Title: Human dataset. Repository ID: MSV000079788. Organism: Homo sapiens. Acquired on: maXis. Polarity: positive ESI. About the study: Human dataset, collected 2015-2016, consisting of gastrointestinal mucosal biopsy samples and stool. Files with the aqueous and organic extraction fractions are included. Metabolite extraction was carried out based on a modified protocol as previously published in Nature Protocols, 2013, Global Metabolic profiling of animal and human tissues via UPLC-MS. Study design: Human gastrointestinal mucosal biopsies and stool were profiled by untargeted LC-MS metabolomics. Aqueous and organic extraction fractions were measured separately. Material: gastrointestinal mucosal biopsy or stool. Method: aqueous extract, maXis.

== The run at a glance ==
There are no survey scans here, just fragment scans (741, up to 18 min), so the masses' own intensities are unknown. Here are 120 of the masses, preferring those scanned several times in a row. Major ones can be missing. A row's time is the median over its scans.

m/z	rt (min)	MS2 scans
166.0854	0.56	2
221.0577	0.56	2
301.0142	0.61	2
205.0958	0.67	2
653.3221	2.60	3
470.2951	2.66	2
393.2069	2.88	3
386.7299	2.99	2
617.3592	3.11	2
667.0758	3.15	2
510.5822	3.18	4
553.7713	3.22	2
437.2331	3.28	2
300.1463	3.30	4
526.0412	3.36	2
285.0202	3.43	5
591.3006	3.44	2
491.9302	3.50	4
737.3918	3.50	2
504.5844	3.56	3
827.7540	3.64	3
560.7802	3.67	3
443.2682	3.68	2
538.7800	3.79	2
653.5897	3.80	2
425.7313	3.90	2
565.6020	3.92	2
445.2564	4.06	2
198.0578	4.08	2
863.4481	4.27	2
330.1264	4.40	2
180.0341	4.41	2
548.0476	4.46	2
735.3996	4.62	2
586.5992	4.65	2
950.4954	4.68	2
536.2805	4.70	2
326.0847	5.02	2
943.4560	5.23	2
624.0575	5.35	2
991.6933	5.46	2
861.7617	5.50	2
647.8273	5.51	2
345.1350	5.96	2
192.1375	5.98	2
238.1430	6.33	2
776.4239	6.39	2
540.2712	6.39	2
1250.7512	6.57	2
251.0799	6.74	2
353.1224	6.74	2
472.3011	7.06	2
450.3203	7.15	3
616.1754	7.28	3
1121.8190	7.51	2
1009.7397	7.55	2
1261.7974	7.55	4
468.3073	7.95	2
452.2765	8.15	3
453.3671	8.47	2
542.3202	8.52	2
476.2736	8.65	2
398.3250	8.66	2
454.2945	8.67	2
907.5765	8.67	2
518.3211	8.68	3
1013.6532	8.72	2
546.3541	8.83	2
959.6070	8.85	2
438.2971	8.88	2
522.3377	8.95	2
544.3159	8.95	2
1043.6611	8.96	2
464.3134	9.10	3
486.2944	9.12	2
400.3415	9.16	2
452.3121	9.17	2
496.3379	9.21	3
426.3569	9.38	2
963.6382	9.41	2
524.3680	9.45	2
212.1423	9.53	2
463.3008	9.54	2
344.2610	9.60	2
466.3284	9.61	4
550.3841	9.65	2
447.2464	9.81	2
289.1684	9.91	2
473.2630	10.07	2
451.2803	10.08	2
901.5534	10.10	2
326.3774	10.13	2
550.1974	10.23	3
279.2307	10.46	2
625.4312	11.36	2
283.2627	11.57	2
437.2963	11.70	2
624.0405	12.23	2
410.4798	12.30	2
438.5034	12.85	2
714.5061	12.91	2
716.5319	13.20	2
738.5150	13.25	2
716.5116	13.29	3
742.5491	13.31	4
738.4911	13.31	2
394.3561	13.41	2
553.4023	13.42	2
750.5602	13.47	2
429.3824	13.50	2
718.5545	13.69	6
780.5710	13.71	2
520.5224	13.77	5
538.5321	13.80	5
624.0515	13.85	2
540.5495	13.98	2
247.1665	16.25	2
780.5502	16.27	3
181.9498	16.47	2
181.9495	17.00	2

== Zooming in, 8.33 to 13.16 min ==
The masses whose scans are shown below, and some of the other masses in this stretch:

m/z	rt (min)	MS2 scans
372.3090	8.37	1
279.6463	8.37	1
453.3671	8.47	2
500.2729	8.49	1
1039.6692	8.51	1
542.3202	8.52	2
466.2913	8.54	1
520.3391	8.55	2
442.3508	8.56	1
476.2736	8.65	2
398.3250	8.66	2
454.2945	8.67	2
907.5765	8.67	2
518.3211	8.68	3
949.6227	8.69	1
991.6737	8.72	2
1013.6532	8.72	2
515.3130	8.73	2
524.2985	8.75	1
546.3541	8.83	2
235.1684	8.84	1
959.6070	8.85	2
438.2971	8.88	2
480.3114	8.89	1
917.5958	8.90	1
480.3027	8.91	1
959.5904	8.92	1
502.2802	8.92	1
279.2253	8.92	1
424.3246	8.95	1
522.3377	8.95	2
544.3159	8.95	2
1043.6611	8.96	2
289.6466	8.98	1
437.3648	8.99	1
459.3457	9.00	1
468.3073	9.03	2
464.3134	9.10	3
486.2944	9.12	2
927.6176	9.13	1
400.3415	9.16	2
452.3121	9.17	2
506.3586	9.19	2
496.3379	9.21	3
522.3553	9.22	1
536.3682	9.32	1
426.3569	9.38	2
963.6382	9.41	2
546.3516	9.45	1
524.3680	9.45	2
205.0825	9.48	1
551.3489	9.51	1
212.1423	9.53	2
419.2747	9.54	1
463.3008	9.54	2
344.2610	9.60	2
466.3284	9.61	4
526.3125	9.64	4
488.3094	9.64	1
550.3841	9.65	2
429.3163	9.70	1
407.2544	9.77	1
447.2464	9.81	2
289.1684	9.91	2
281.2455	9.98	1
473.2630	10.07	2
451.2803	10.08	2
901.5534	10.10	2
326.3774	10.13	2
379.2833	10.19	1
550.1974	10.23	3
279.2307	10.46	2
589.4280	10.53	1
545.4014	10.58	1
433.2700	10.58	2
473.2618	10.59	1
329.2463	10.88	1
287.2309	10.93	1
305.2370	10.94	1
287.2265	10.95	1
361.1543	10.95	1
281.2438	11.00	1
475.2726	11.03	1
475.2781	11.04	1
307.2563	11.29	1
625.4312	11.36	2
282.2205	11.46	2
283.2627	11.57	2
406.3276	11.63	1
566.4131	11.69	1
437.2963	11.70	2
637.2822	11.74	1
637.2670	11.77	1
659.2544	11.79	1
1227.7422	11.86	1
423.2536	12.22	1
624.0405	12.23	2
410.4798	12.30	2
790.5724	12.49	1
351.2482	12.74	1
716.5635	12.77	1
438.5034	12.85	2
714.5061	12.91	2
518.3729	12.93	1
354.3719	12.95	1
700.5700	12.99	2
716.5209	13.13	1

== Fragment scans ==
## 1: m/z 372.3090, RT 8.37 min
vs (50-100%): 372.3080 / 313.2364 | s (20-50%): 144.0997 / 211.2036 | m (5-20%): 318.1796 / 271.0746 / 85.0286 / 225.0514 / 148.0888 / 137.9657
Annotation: Ion formula C21H42NO4+; adduct and structure open.

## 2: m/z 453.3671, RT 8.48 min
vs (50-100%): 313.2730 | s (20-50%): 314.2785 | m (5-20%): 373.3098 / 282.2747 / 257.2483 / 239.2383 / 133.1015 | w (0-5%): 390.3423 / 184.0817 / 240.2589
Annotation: Fragments with one fitting formula: 133.1015 C10H13+. Candidate ion formulas, none certain: C26H49N2O4+, score 0.44.

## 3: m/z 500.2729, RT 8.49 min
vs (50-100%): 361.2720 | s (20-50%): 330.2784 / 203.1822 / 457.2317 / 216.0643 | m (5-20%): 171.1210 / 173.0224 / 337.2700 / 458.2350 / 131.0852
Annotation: Likely the lipid LPE 18:2 (C23H44NO7P, [M+Na]+). This scan alone may not settle the call.
Peak assignments: 131.0852 C10H11+; 216.0643 C12H10NO3+; 330.2784 C22H36NO+; 457.2317 C21H39NaO7P+ (loss of C2H5N)

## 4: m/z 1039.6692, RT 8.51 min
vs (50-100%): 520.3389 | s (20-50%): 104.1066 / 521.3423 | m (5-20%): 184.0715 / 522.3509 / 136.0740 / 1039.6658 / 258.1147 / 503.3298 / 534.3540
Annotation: Tentative composition C52H101N2O14P2+. This ion alone may not settle the call. Some main peaks are unassigned, so the spectrum may be mixed.

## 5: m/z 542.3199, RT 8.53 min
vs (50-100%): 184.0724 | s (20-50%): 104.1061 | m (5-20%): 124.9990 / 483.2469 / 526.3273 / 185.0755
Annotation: Likely the lipid LPC 20:5 (C28H48NO7P, [M+H]+).
Peak assignments: 104.1061 C5H14NO+; 124.9990 C2H6O4P+; 184.0724 C5H15NO4P+; 483.2469 C25H40O7P+ (loss of C3H9N)

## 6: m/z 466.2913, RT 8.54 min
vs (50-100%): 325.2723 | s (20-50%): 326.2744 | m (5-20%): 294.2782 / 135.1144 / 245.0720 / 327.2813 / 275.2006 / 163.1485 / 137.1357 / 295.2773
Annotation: lysophosphatidylethanolamine; LPE 17:1; C22H44NO7P; [M+H]+. The chain is known only by its carbons and double bonds.
Peak assignments: 163.1485 C12H19+; 294.2782 C19H36NO+ (loss of C3H9O6P); 325.2723 C20H37O3+ (loss of C2H8NO4P)

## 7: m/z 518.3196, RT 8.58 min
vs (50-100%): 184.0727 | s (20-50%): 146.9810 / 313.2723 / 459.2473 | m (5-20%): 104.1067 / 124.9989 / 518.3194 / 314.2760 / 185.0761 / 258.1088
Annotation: Ion formula C24H50NNaO7P+; adduct and structure open. Class: Glycerophospholipids.
Peak assignments: 104.1067 C5H14NO+; 146.9810 C2H5NaO4P+; 313.2723 C19H37O3+; 459.2473 C21H41NaO7P+ (loss of C3H9N); 518.3194 C24H50NNaO7P+ (precursor)

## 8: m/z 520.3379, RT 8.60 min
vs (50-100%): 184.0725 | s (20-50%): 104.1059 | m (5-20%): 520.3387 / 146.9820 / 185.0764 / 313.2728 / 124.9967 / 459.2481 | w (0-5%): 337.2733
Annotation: Ion C26H51NO7P+, likely [M+H]+ of C26H50NO7P; structure open. Class: Glycerophospholipids.
Peak assignments: 104.1059 C5H14NO+; 184.0725 C5H15NO4P+; 313.2728 C19H37O3+; 337.2733 C21H37O3+ (loss of C5H14NO4P); 520.3387 C26H51NO7P+ (precursor)

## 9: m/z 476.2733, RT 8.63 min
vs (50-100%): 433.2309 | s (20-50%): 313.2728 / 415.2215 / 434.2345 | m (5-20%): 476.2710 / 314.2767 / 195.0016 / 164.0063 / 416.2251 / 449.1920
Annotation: Tentative: LPE 16:0 (C21H44NO7P, [M+Na]+). The spectrum gives chain length, not branching or attachment site.
Peak assignments: 195.0016 C3H9NaO6P+; 313.2728 C19H37O3+ (loss of C2H7NNaO4P); 415.2215 C19H37NaO6P+ (loss of C2H7NO); 433.2309 C19H39NaO7P+ (loss of C2H5N); 476.2710 C21H44NNaO7P+ (precursor)

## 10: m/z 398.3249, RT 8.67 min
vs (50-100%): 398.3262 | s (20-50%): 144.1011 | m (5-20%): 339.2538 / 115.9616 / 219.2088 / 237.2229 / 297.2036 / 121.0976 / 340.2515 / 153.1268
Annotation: Ion formula C23H44NO4+; adduct and structure open.

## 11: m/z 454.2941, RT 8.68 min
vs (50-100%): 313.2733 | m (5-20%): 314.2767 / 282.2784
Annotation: Elutes with scan 9, and the two masses fit one molecule, C21H44NO7P, as [M+Na]+ there and [M+H]+ here. lysophosphatidylethanolamine; LPE 16:0; C21H44NO7P; [M+H]+.
Peak assignments: 282.2784 C18H36NO+ (loss of C3H9O6P); 313.2733 C19H37O3+ (loss of C2H8NO4P)

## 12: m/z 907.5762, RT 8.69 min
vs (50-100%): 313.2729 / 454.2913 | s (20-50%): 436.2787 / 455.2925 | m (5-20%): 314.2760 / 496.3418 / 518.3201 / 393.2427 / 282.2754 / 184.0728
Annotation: Elutes with scan 11, and the two masses fit one molecule, C21H44NO7P, as [M+H]+ there and [2M+H]+ here. So this ion is probably C42H89N2O14P2+.
Peak assignments: 184.0728 C5H15NO4P+; 313.2729 C19H37O3+; 436.2787 C21H43NO6P+

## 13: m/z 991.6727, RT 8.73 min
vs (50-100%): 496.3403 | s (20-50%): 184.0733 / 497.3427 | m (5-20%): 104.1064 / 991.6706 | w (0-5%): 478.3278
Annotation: Ion formula C48H101N2O14P2+; adduct and structure open.
Peak assignments: 104.1064 C5H14NO+; 184.0733 C5H15NO4P+; 991.6706 C48H101N2O14P2+ (precursor)

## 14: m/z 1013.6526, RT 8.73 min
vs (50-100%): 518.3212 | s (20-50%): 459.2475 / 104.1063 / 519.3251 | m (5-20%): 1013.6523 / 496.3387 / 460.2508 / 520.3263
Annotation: Ion formula C48H100N2NaO14P2+; adduct and structure open.
Peak assignments: 104.1063 C5H14NO+; 1013.6523 C48H100N2NaO14P2+ (precursor)

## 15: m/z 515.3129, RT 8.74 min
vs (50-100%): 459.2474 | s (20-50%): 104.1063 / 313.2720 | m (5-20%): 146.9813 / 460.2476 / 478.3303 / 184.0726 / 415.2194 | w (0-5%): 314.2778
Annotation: Neutral losses: C4H8 to 459.2474. Fragments with one fitting formula: 104.1063 C5H14NO+.

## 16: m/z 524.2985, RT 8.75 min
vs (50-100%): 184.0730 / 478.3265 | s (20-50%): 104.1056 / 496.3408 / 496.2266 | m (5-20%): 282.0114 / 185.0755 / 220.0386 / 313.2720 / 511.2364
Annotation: Ion C24H47NO9P+, likely [M+H]+ of C24H46NO9P; structure open. Class: Glycerophospholipids. This scan alone may not settle the call.
Peak assignments: 104.1056 C5H14NO+; 184.0730 C5H15NO4P+; 282.0114 C8H11O9P+•; 313.2720 C19H37O3+

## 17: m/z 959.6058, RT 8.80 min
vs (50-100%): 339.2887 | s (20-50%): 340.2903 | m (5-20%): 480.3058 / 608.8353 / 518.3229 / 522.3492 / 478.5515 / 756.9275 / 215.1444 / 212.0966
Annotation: Tentative composition C46H93N2O14P2+. This scan alone may not settle the call.

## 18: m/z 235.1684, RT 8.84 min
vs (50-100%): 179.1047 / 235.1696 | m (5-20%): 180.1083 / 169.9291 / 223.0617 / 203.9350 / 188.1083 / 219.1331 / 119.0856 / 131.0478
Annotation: Ion C15H23O2+, likely [M+H]+ of C15H22O2; structure open.
Peak assignments: 119.0856 C9H11+ (loss of C6H12O2); 179.1047 C11H15O2+ (loss of C4H8); 235.1696 C15H23O2+ (precursor)

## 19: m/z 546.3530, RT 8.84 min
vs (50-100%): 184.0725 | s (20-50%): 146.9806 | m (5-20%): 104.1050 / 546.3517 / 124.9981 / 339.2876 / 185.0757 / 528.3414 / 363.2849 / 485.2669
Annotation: Ion formula C28H53NO7P+; adduct and structure open. This scan alone may not settle the call.
Peak assignments: 124.9981 C2H6O4P+; 184.0725 C5H15NO4P+; 339.2876 C21H39O3+; 528.3414 C28H51NO6P+ (loss of H2O); 546.3517 C28H53NO7P+ (precursor)

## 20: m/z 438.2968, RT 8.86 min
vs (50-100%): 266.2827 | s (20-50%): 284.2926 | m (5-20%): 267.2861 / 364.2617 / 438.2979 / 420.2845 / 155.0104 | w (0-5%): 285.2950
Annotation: Level 3: C21H44NO6P | [M+H]+ | LPE O-16:1 or isomer.
Peak assignments: 155.0104 C3H8O5P+; 266.2827 C18H36N+ (loss of C3H9O6P); 284.2926 C18H38NO+ (loss of C3H7O5P); 364.2617 C18H39NO4P+ (loss of C3H6O2); 420.2845 C21H43NO5P+ (loss of H2O); 438.2979 C21H45NO6P+ (precursor)

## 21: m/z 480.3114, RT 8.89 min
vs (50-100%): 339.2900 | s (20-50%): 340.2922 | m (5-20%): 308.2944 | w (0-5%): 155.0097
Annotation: Lipid LPE 18:1 (C23H46NO7P, [M+H]+); chains and positions are not fixed.
Peak assignments: 155.0097 C3H8O5P+; 308.2944 C20H38NO+ (loss of C3H9O6P); 339.2900 C21H39O3+ (loss of C2H8NO4P)

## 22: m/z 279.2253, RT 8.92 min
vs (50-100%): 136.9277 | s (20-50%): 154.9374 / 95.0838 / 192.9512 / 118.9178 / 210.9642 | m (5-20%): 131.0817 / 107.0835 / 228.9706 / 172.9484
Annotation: Unassigned.

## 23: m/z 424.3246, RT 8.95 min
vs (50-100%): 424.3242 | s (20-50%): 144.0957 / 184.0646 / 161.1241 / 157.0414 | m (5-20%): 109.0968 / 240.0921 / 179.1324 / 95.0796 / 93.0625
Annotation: No annotation.

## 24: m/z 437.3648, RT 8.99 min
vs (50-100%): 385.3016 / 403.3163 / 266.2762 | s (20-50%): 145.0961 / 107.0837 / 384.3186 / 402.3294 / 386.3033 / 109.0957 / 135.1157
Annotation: Neutral losses: H2O + NH3 to 402.3294. Fragments with one fitting formula: 145.0961 C6H13N2O2+, 135.1157 C10H15+.

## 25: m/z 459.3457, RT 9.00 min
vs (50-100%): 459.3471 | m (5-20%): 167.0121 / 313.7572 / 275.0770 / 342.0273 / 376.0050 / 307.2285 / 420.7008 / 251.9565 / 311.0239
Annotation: Tentative composition C29H47O4+.

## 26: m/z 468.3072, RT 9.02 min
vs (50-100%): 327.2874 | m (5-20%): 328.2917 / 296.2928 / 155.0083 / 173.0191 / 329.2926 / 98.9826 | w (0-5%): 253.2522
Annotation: Lipid: LPE 17:0 (C22H46NO7P, [M+H]+). The spectrum gives chain length, not branching or attachment site.
Peak assignments: 98.9826 H4O4P+; 173.0191 C3H10O6P+; 253.2522 C17H33O+; 296.2928 C19H38NO+ (loss of C3H9O6P); 327.2874 C20H39O3+ (loss of C2H8NO4P)

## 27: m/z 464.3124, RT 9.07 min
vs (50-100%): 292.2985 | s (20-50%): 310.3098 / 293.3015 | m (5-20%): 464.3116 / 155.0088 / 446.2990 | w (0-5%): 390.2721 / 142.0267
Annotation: Ion C23H47NO6P+, likely [M+H]+ of C23H46NO6P; structure open.
Peak assignments: 142.0267 C2H9NO4P+; 155.0088 C3H8O5P+; 292.2985 C20H38N+ (loss of C3H9O6P); 310.3098 C20H40NO+ (loss of C3H7O5P); 390.2721 C20H41NO4P+ (loss of C3H6O2); 446.2990 C23H45NO5P+ (loss of H2O); 464.3116 C23H47NO6P+ (precursor)
Chance of each structure for C23H46NO6P [M+H]+: CCCCCC=CCC=CCCCCCCCCNCCOP(=O)(O)OCC(O)CO (in silico): 0.14; none of these: 0.86

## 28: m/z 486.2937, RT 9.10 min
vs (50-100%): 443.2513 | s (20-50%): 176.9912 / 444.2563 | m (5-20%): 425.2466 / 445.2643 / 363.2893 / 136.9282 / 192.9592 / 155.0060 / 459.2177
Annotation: Elutes with scan 27, and the two masses fit one molecule, C23H46NO6P, as [M+H]+ there and [M+Na]+ here. Tentatively the lipid LPE O-18:2 (C23H46NO6P, [M+Na]+).
Peak assignments: 176.9912 C3H7NaO5P+; 443.2513 C21H41NaO6P+ (loss of C2H5N); 445.2643 C21H43NaO6P+ (loss of C2H3N)

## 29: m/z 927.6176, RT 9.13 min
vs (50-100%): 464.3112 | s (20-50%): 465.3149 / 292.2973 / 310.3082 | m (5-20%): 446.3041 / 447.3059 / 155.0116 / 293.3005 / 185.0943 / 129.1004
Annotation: Elutes with scan 28, and the two masses fit one molecule, C23H46NO6P, as [M+Na]+ there and [2M+H]+ here. That would make the ion C46H93N2O12P2+.
Peak assignments: 185.0943 C13H13O+; 292.2973 C20H38N+; 310.3082 C20H40NO+

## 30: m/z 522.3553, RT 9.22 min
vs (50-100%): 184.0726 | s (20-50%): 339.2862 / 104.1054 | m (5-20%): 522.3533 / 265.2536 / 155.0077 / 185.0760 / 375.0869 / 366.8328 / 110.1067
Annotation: lysophosphatidylcholine; LPC 18:1; C26H52NO7P; [M+H]+.
Peak assignments: 104.1054 C5H14NO+; 184.0726 C5H15NO4P+; 339.2862 C21H39O3+ (loss of C5H14NO4P); 522.3533 C26H53NO7P+ (precursor)

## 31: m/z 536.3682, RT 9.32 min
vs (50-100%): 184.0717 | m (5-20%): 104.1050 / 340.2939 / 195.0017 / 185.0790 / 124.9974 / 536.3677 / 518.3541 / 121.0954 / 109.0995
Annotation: Fragments are those of a lysophosphatidylcholine. Mass fits LPC 19:1, C27H54NO7P, as [M+H]+. The chain is known only by its carbons and double bonds.
Peak assignments: 109.0995 C8H13+; 184.0717 C5H15NO4P+; 185.0790 C9H13O4+; 536.3677 C27H55NO7P+ (precursor)

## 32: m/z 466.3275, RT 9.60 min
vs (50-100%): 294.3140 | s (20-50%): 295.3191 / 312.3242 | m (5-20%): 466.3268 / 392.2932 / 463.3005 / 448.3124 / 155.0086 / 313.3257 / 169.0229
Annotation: Ion C23H49NO6P+, likely [M+H]+ of C23H48NO6P; structure open. Class: Glycerophospholipids.
Peak assignments: 155.0086 C3H8O5P+; 294.3140 C20H40N+ (loss of C3H9O6P); 312.3242 C20H42NO+ (loss of C3H7O5P); 392.2932 C20H43NO4P+ (loss of C3H6O2); 466.3268 C23H49NO6P+ (precursor)
Chance of each structure for C23H48NO6P [M+H]+: CCCCCCCCC=CCCCCCCCCNCCOP(=O)(O)OCC(O)CO (in silico): 0.09; none of these: 0.91

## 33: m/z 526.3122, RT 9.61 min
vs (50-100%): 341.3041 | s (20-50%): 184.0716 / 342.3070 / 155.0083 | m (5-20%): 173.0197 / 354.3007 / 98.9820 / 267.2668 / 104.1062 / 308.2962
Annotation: Lipid LPS 18:0 (C24H48NO9P, [M+H]+); chains and positions are not fixed.
Peak assignments: 104.1062 C5H14NO+; 173.0197 C3H10O6P+; 184.0716 C5H15NO4P+; 267.2668 C18H35O+; 341.3041 C21H41O3+ (loss of C3H8NO6P); 354.3007 C21H40NO3+ (loss of C3H9O6P)

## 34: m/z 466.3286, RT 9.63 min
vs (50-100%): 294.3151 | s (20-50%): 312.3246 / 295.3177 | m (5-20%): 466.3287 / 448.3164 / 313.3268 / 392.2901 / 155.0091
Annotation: Ion C23H49NO6P+, likely [M+H]+ of C23H48NO6P; structure open.
Peak assignments: 155.0091 C3H8O5P+; 294.3151 C20H40N+ (loss of C3H9O6P); 312.3246 C20H42NO+ (loss of C3H7O5P); 392.2901 C20H43NO4P+ (loss of C3H6O2); 448.3164 C23H47NO5P+ (loss of H2O); 466.3287 C23H49NO6P+ (precursor)
Chance of each structure for C23H48NO6P [M+H]+: CCCCCCCCC=CCCCCCCCCNCCOP(=O)(O)OCC(O)CO (in silico): 0.09; none of these: 0.91

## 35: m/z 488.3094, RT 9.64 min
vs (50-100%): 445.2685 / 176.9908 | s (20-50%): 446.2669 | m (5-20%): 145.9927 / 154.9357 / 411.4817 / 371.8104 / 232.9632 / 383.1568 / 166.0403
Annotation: Elutes with scan 32, and together they fit one molecule, C23H48NO6P, as [M+H]+ there and [M+Na]+ here. Tentatively the lipid LPE O-18:1 (C23H48NO6P, [M+Na]+).

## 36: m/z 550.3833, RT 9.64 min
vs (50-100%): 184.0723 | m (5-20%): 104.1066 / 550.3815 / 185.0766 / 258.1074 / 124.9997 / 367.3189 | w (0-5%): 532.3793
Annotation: LPC 20:1, C28H56NO7P, [M+H]+; lysophosphatidylcholine by its class-specific fragments. Double-bond position and branching are not determined.
Peak assignments: 104.1066 C5H14NO+; 124.9997 C2H6O4P+; 184.0723 C5H15NO4P+; 258.1074 C8H21NO6P+; 367.3189 C23H43O3+ (loss of C5H14NO4P); 550.3815 C28H57NO7P+ (precursor)

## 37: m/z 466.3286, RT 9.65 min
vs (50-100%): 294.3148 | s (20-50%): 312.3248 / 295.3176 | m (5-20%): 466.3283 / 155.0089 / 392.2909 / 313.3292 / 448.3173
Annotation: Appears at about the same time as scan 35, and together they fit one molecule, C23H48NO6P, as [M+Na]+ there and [M+H]+ here. So this ion is probably C23H49NO6P+.
Peak assignments: 155.0089 C3H8O5P+; 294.3148 C20H40N+ (loss of C3H9O6P); 312.3248 C20H42NO+ (loss of C3H7O5P); 392.2909 C20H43NO4P+ (loss of C3H6O2); 448.3173 C23H47NO5P+ (loss of H2O); 466.3283 C23H49NO6P+ (precursor)
Chance of each structure for C23H48NO6P [M+H]+: CCCCCCCCC=CCCCCCCCCNCCOP(=O)(O)OCC(O)CO (in silico): 0.09; none of these: 0.91

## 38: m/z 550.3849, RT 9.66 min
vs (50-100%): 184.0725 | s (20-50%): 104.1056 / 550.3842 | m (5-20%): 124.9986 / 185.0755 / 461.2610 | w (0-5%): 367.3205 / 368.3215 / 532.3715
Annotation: [M+H]+ of LPC 20:1, C28H56NO7P (rule-based lipid annotation).
Peak assignments: 104.1056 C5H14NO+; 124.9986 C2H6O4P+; 184.0725 C5H15NO4P+; 367.3205 C23H43O3+ (loss of C5H14NO4P); 532.3715 C28H55NO6P+ (loss of H2O); 550.3842 C28H57NO7P+ (precursor)

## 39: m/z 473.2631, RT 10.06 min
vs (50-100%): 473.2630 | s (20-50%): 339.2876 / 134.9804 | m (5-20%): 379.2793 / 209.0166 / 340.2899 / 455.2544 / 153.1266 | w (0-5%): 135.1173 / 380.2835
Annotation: Ion C22H43NaO7P+, likely [M+Na]+ of C22H43O7P; structure open.
Peak assignments: 134.9804 CH5NaO4P+; 135.1173 C10H15+; 153.1266 C10H17O+; 209.0166 C4H11NaO6P+; 379.2793 C21H40NaO4+ (loss of CH3O3P); 455.2544 C22H41NaO6P+ (loss of H2O); 473.2630 C22H43NaO7P+ (precursor)

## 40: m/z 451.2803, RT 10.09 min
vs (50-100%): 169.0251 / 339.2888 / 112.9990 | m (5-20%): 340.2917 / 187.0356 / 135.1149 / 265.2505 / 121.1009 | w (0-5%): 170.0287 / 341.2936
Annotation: Elutes with scan 39, and the two masses fit one molecule, C22H43O7P, as [M+Na]+ there and [M+H]+ here. [M+H]+ of C22H43O7P; a weak lead is CCCCCCCCC=CCCCCCCCC(=O)OCC(O)COP(=O)(O)OC or something close to it. Class: Glycerophospholipids.
Peak assignments: 112.9990 CH6O4P+; 121.1009 C9H13+; 169.0251 C4H10O5P+; 187.0356 C4H12O6P+; 265.2505 C18H33O+ (loss of C4H11O6P); 339.2888 C21H39O3+ (loss of CH5O4P)

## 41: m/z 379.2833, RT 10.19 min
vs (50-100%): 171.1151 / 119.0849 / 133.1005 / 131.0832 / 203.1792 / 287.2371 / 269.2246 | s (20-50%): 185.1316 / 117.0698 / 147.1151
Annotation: Ion C23H39O4+, likely [M+H]+ of C23H38O4; structure open.
Peak assignments: 117.0698 C9H9+; 119.0849 C9H11+; 133.1005 C10H13+; 147.1151 C11H15+; 171.1151 C13H15+; 185.1316 C14H17+; 203.1792 C15H23+ (loss of C8H16O4); 269.2246 C20H29+; 287.2371 C20H31O+ (loss of C3H8O3)

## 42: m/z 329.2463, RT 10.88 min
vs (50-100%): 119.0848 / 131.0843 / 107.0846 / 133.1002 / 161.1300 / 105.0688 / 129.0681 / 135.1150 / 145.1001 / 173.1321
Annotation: [M+H]+ of C22H32O2. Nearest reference: FA 22:6; the fit is partial. Double-bond position and branching are not determined.
Peak assignments: 105.0688 C8H9+; 107.0846 C8H11+; 119.0848 C9H11+; 129.0681 C10H9+; 131.0843 C10H11+ (loss of C12H22O2); 133.1002 C10H13+ (loss of C12H20O2); 135.1150 C10H15+ (loss of C12H18O2); 145.1001 C11H13+ (loss of C11H20O2); 173.1321 C13H17+ (loss of C9H16O2)

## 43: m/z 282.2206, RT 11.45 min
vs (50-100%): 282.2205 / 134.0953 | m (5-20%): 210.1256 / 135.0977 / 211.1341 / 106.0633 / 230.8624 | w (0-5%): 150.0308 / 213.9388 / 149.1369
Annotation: Ion C20H28N+, likely [M+H]+ of C20H27N; structure open.
Peak assignments: 134.0953 C9H12N+ (loss of C11H16); 210.1256 C15H16N+ (loss of C5H12); 211.1341 C15H17N+•; 282.2205 C20H28N+ (precursor)

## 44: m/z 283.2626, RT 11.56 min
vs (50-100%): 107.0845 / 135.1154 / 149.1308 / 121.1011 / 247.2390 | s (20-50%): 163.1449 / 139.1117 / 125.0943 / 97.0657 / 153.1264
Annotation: Ion C18H35O2+, likely [M+H]+ of C18H34O2; structure open.
Peak assignments: 107.0845 C8H11+; 121.1011 C9H13+; 135.1154 C10H15+; 139.1117 C9H15O+ (loss of C9H20O); 149.1308 C11H17+; 153.1264 C10H17O+ (loss of C8H18O)

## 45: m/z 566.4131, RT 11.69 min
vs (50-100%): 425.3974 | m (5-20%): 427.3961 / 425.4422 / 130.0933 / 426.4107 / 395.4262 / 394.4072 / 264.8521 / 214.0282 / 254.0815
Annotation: Level 3: LPE 24:0 | C29H60NO7P | [M+H]+.
Peak assignments: 425.3974 C27H53O3+ (loss of C2H8NO4P)

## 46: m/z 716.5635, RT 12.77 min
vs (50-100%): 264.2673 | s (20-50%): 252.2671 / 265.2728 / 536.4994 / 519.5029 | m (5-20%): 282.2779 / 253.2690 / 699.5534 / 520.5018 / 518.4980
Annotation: Ion C40H78NO9+, likely [M+H]+ of C40H77NO9; structure open.
Peak assignments: 252.2671 C17H34N+; 264.2673 C18H34N+; 282.2779 C18H36NO+; 520.5018 C38H64+•; 536.4994 C34H66NO3+ (loss of C6H12O6)

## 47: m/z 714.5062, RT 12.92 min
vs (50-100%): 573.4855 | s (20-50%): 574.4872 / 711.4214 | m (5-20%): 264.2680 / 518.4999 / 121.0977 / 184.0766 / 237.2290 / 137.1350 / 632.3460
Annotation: Ion formula C39H73NO8P+; adduct and structure open.
Peak assignments: 264.2680 C18H34N+; 573.4855 C37H65O4+ (loss of C2H8NO4P)

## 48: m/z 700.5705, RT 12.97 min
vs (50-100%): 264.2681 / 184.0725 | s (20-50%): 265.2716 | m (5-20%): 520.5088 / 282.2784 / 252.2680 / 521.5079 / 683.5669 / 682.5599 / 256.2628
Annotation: Fragments are those of a hexosylceramide. Mass fits HexCer 18:1;O2/16:0, C40H77NO8, as [M+H]+.
Peak assignments: 252.2680 C17H34N+; 256.2628 C16H34NO+; 264.2681 C18H34N+; 282.2784 C18H36NO+; 520.5088 C34H66NO2+ (loss of C6H12O6); 521.5079 C38H65+; 682.5599 C40H76NO7+ (loss of H2O)

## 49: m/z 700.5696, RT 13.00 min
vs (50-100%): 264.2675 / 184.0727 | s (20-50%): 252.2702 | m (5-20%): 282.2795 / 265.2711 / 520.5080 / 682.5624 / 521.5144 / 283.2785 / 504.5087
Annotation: Fragments are those of a hexosylceramide. Mass fits HexCer 18:1;O2/16:0, C40H77NO8, as [M+H]+. Double-bond positions are not determined.
Peak assignments: 264.2675 C18H34N+; 282.2795 C18H36NO+; 504.5087 C34H66NO+ (loss of C6H12O7); 520.5080 C34H66NO2+ (loss of C6H12O6); 682.5624 C40H76NO7+ (loss of H2O)

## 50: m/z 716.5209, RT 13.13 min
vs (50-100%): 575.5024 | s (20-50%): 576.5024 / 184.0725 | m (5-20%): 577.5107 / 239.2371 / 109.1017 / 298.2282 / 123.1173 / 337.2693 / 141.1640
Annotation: Ion formula C39H75NO8P+; adduct and structure open. Class: Glycerophospholipids.
Peak assignments: 109.1017 C8H13+; 123.1173 C9H15+; 141.1640 C10H21+; 184.0725 C5H15NO4P+; 239.2371 C16H31O+; 575.5024 C37H67O4+ (loss of C2H8NO4P)

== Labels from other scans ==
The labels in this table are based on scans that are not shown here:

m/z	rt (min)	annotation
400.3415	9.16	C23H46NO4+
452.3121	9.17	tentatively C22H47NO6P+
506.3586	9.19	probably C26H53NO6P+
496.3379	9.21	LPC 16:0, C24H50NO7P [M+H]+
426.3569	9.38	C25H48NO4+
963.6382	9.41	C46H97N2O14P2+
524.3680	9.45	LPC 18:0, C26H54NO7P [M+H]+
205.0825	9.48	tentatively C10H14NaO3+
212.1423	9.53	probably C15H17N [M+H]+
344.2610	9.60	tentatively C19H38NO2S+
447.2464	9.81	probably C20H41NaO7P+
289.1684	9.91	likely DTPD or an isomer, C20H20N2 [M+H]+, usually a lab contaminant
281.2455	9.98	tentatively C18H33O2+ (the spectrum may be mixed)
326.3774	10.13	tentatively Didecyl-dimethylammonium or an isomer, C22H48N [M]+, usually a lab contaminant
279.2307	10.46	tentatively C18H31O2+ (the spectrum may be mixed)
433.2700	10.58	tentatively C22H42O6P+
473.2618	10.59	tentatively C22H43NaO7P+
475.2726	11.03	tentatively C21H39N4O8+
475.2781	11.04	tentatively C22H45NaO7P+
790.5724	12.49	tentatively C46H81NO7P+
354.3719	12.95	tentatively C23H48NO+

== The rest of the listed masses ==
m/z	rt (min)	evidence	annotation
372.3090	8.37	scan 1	probably C21H42NO4+
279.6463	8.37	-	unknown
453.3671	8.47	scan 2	unknown
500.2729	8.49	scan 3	likely LPE 18:2, C23H44NO7P [M+Na]+
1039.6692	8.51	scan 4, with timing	probably [2M+H]+ of the molecule that gives 520.3391 (C26H50NO7P)
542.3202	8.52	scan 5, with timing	likely LPC 20:5, C28H48NO7P [M+H]+, though it may just be [M+Na]+ of the molecule that gives 520.3391 (C26H50NO7P)
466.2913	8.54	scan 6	LPE 17:1, C22H44NO7P [M+H]+
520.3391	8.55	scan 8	probably C26H50NO7P [M+H]+
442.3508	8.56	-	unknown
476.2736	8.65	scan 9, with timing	probably [M+Na]+ of the molecule that gives 454.2945 (LPE 16:0)
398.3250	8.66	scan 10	probably C23H44NO4+
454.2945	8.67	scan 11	LPE 16:0, C21H44NO7P [M+H]+
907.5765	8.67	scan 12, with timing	probably [2M+H]+ of the molecule that gives 454.2945 (LPE 16:0)
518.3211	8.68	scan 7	C24H50NNaO7P+
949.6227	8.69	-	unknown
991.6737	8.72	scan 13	C48H101N2O14P2+
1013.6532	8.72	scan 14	C48H100N2NaO14P2+
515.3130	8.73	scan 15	unknown
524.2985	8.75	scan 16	probably C24H46NO9P [M+H]+
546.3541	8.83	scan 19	probably C28H53NO7P+
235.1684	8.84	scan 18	probably C15H22O2 [M+H]+
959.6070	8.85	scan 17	tentatively C46H93N2O14P2+
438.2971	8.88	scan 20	tentatively LPE O-16:1 or an isomer, C21H44NO6P [M+H]+
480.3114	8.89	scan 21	LPE 18:1, C23H46NO7P [M+H]+
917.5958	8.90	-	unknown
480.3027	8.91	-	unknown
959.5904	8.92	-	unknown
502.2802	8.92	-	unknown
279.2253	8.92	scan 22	unknown
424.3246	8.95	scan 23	unknown
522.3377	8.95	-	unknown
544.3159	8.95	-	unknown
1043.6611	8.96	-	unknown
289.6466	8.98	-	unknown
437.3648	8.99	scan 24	unknown
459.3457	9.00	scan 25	tentatively C29H47O4+
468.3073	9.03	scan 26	LPE 17:0, C22H46NO7P [M+H]+
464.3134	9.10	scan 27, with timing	probably [M+H]+ of the molecule that gives 486.2944 (tentatively LPE O-18:2)
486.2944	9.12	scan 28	tentatively LPE O-18:2, C23H46NO6P [M+Na]+
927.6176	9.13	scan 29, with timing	probably [2M+H]+ of the molecule that gives 486.2944 (tentatively LPE O-18:2)
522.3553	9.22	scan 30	LPC 18:1, C26H52NO7P [M+H]+
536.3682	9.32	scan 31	LPC 19:1, C27H54NO7P [M+H]+
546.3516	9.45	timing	probably [M+Na]+ of the molecule that gives 524.3680 (LPC 18:0)
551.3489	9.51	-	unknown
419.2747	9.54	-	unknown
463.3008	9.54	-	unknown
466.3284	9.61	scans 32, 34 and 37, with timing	probably [M+H]+ of the molecule that gives 488.3094 (tentatively LPE O-18:1)
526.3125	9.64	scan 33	LPS 18:0, C24H48NO9P [M+H]+
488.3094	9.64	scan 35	tentatively LPE O-18:1, C23H48NO6P [M+Na]+
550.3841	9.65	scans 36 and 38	LPC 20:1, C28H56NO7P [M+H]+
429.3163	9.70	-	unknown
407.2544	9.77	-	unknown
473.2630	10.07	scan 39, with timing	probably [M+Na]+ of the molecule that gives 451.2803 (tentatively CCCCCCCCC=CCCCCCCCC(=O)OCC(O)COP(=O)(O)OC or an isomer)
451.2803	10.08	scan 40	tentatively CCCCCCCCC=CCCCCCCCC(=O)OCC(O)COP(=O)(O)OC or an isomer, C22H43O7P [M+H]+
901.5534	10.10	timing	probably [2M+H]+ of the molecule that gives 451.2803 (tentatively CCCCCCCCC=CCCCCCCCC(=O)OCC(O)COP(=O)(O)OC or an isomer)
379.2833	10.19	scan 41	probably C23H38O4 [M+H]+
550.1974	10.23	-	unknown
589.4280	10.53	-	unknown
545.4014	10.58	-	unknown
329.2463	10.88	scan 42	tentatively FA 22:6 or an isomer, C22H32O2 [M+H]+
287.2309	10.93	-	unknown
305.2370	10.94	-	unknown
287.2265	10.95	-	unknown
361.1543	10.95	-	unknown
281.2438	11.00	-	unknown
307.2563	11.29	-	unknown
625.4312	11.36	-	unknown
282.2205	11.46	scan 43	probably C20H27N [M+H]+
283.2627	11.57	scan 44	probably C18H34O2 [M+H]+
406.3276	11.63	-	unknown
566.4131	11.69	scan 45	LPE 24:0, C29H60NO7P [M+H]+
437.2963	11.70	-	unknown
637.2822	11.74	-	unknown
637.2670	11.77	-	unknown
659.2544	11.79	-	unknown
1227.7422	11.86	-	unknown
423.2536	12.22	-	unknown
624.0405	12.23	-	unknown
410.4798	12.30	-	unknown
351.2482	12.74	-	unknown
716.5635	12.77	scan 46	probably C40H77NO9 [M+H]+
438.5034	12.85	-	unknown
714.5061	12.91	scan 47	C39H73NO8P+
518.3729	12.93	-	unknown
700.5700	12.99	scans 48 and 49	HexCer 18:1;O2/16:0, C40H77NO8 [M+H]+
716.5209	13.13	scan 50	C39H75NO8P+

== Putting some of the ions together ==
- At 8.55 min, 2 masses probably come from one molecule, C26H50NO7P: 520.3391 [M+H]+ and 1039.6692 [2M+H]+.
- At 8.67 min, 3 masses probably come from one molecule, LPE 16:0 (C21H44NO7P): 454.2945 [M+H]+, 476.2736 [M+Na]+ and 907.5765 [2M+H]+.
- At 9.12 min, 3 masses probably come from one molecule, tentatively LPE O-18:2 (C23H46NO6P): 486.2944 [M+Na]+, 464.3134 [M+H]+ and 927.6176 [2M+H]+.
- At 9.45 min, 2 masses probably come from one molecule, LPC 18:0 (C26H54NO7P): 524.3680 [M+H]+ and 546.3516 [M+Na]+.
- At 9.64 min, 2 masses probably come from one molecule, tentatively LPE O-18:1 (C23H48NO6P): 488.3094 [M+Na]+ and 466.3284 [M+H]+.
- At 10.08 min, 3 masses probably come from one molecule, tentatively CCCCCCCCC=CCCCCCCCC(=O)OCC(O)COP(=O)(O)OC or an isomer (C22H43O7P): 451.2803 [M+H]+, 473.2630 [M+Na]+ and 901.5534 [2M+H]+.